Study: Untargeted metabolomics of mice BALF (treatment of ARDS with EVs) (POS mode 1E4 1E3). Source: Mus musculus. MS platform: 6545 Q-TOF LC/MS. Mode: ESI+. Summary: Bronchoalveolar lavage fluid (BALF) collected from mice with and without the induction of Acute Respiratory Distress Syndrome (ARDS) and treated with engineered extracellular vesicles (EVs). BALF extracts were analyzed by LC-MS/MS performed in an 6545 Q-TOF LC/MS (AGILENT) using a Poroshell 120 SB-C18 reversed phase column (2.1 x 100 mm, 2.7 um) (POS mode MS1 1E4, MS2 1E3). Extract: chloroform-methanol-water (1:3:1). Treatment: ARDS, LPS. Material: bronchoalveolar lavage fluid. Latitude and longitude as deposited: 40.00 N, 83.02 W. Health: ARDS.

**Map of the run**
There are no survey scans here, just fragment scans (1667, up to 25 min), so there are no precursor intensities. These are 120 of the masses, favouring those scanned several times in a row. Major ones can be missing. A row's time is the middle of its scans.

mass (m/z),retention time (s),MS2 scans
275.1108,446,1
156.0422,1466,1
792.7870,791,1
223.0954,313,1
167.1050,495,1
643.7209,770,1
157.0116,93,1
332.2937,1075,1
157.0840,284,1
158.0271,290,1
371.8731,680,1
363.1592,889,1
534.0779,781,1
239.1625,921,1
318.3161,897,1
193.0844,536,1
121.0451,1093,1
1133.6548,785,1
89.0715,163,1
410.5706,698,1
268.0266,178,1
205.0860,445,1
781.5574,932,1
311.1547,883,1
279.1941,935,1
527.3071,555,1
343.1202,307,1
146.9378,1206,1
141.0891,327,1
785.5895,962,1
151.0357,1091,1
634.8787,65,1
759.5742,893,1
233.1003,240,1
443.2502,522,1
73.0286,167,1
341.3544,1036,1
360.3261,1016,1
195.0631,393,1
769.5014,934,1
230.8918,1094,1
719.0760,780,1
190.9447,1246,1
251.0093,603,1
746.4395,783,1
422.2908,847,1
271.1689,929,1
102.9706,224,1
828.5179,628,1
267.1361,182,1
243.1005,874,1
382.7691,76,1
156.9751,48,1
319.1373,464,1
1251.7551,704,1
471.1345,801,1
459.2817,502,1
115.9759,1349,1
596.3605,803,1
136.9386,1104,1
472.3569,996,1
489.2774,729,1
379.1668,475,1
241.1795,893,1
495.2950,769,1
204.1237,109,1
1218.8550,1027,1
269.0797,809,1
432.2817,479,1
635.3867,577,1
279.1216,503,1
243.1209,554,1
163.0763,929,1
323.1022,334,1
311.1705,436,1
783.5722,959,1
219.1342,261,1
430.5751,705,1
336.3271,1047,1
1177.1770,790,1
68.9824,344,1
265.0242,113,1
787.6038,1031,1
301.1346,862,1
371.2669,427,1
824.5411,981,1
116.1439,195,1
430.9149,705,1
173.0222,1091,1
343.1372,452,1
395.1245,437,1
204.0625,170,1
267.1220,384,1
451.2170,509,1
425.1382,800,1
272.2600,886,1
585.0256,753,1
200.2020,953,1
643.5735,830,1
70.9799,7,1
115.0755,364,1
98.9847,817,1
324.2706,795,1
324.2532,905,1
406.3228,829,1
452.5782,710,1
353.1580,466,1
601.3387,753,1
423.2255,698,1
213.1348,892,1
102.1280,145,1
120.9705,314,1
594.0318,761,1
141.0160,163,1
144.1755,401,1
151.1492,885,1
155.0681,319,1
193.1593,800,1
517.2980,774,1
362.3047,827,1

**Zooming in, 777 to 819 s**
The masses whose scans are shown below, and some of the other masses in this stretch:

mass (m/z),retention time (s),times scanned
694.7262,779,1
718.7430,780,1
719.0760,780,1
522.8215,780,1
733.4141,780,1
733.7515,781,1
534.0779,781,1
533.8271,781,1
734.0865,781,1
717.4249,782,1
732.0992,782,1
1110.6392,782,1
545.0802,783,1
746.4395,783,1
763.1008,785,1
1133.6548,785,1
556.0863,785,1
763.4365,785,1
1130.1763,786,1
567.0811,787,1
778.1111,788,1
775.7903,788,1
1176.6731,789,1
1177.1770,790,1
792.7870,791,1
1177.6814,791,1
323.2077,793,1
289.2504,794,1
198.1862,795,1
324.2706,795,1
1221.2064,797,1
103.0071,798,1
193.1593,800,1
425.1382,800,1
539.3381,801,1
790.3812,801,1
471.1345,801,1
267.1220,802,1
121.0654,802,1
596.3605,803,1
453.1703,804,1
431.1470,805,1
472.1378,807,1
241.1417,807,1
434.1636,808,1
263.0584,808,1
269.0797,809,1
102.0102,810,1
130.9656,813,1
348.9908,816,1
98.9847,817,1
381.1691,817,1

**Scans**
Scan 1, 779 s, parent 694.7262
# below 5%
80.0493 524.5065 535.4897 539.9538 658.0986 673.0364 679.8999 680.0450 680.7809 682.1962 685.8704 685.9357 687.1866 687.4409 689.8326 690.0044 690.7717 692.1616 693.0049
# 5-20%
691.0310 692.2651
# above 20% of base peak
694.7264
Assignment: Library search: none. No confident formula.

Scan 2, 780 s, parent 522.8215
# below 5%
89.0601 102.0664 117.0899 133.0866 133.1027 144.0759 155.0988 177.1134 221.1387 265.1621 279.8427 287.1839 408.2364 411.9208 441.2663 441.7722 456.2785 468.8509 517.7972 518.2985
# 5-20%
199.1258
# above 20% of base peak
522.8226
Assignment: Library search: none. No confident formula.

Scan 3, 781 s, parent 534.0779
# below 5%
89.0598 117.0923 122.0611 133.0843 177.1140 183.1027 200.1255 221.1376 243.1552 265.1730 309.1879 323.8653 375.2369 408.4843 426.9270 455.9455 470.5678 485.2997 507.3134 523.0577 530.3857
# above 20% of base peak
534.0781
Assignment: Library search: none. No confident formula.

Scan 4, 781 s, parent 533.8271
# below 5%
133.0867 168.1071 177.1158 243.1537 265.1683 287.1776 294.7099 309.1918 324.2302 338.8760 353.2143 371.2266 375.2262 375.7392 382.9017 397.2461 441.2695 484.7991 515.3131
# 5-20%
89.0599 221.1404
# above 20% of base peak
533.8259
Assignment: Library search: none. No confident formula.

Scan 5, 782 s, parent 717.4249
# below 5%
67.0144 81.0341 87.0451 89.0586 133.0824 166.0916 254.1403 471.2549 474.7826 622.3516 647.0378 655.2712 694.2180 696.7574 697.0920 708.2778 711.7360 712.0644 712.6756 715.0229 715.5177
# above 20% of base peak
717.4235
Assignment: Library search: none. No confident formula.

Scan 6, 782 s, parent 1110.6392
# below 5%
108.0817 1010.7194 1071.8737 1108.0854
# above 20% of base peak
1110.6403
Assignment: Best ion formula, uncertain: C57H88N7O15+.

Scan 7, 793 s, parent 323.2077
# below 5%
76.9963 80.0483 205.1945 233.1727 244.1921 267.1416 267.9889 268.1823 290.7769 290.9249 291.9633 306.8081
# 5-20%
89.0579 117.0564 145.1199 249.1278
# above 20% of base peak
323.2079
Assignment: Ion formula C15H31O7+; adduct and structure open. This scan alone may not settle the call.

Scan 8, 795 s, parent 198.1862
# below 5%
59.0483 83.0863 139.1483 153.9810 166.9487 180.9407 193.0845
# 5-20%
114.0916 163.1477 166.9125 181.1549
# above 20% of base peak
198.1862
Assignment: Ion formula C12H24NO+; adduct and structure open.

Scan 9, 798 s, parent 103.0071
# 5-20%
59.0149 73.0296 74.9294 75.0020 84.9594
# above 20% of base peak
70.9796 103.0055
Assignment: Reads as inorganic or metal-containing ion.

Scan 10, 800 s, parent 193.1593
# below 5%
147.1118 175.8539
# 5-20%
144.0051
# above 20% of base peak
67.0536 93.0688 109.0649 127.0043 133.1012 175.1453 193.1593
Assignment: Best ion formula, uncertain: C13H21O+.
Possible structures for C13H20O [M+H]+ (probability): Edulan II, CC1CC=C2C(C)(C)CC=CC2(C)O1 (16%); 10-methyltetracyclo[6.2.1.13,6.02,7]dodecan-4-ol, CC1CC2CC1C1C3CC(CC3O)C21 (12%); 9-methyltetracyclo[6.2.1.13,6.02,7]dodecan-4-ol, CC1CC2CC1C1C3CC(O)C(C3)C21 (8%); something else (64%)
Fragment ions: 193.1593: C13H21O+ (precursor); 133.1012: C10H13+ (loss of C3H8O); 109.0649: C7H9O+ (loss of C6H12); 67.0536: C5H7+

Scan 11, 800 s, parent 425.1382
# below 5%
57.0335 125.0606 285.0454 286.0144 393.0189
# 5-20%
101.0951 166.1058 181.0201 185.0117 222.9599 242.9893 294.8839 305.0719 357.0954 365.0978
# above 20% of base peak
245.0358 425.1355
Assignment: Best ion formula, uncertain: C22H26KO6+. This ion alone may not settle the call.

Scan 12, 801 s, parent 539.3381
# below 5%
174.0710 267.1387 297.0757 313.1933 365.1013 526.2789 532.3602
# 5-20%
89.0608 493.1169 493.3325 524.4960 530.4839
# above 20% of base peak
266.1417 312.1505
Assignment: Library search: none. No confident formula. Mass differences fit CH2O2 to 493.3325.

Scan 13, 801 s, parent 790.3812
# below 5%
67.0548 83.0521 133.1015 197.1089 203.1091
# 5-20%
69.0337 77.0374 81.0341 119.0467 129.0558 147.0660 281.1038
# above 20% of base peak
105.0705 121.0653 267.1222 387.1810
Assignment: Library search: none. No confident formula.

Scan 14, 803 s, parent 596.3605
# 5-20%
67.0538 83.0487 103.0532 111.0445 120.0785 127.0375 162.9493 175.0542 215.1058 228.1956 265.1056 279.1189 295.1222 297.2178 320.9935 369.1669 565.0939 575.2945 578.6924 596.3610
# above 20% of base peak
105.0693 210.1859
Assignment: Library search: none. No confident formula.

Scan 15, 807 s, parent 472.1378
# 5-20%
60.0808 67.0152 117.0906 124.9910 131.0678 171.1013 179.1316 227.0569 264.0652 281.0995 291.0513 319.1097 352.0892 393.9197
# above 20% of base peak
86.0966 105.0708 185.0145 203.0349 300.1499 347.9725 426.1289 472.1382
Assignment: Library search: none. No confident formula.

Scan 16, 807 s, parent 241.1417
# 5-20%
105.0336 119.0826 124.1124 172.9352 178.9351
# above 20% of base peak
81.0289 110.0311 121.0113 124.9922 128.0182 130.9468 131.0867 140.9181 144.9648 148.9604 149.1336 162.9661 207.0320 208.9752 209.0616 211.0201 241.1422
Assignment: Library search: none. No confident formula.

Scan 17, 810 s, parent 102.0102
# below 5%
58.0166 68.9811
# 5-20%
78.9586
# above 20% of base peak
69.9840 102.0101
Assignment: Reads as inorganic or metal-containing ion.

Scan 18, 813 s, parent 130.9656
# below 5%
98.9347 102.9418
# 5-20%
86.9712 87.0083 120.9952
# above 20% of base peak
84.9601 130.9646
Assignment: Reads as inorganic or metal-containing ion. This scan alone may not settle the call.

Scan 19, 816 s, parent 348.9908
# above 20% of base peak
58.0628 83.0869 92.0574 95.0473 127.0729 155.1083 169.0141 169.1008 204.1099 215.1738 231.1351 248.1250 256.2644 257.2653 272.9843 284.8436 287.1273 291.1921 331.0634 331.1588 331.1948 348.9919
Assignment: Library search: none. No confident formula.

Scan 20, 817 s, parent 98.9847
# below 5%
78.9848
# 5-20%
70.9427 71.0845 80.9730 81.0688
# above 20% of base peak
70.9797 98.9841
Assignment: Reads as inorganic or metal-containing ion. This scan alone may not settle the call.

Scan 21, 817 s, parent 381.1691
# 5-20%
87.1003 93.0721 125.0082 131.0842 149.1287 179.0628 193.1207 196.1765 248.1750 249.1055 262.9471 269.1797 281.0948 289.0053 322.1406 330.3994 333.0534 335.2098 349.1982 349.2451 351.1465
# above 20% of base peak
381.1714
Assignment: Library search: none. No confident formula.

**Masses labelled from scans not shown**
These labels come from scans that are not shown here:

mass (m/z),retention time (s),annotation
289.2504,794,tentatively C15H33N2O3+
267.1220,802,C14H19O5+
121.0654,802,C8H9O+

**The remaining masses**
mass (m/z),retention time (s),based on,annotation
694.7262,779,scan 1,no label
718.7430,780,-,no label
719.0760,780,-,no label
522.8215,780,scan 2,no label
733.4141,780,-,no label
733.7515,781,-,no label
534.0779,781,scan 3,no label
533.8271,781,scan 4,no label
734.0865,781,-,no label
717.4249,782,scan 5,no label
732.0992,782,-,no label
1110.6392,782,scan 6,tentatively C57H88N7O15+
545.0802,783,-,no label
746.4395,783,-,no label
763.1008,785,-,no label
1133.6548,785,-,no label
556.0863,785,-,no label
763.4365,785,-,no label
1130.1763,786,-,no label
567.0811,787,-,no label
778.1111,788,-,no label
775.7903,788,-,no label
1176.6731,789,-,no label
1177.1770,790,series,"probably an ethoxylated polymer, in a series 44.026 Da apart in neutral mass"
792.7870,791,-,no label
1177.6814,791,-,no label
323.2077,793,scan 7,probably C15H31O7+
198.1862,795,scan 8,probably C12H24NO+
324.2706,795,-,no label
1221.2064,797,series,"probably an ethoxylated polymer, in a series 44.026 Da apart in neutral mass"
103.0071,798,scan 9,probably an inorganic or metal-containing ion
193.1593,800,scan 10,tentatively C13H21O+
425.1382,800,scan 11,tentatively C22H26KO6+
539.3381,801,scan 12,no label
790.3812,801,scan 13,no label
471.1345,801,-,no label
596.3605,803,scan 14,no label
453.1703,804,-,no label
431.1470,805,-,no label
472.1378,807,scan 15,no label
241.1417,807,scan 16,no label
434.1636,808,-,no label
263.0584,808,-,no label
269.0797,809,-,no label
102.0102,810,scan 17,probably an inorganic or metal-containing ion
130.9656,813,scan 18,probably an inorganic or metal-containing ion
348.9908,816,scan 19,no label
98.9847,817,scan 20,probably an inorganic or metal-containing ion
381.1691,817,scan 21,no label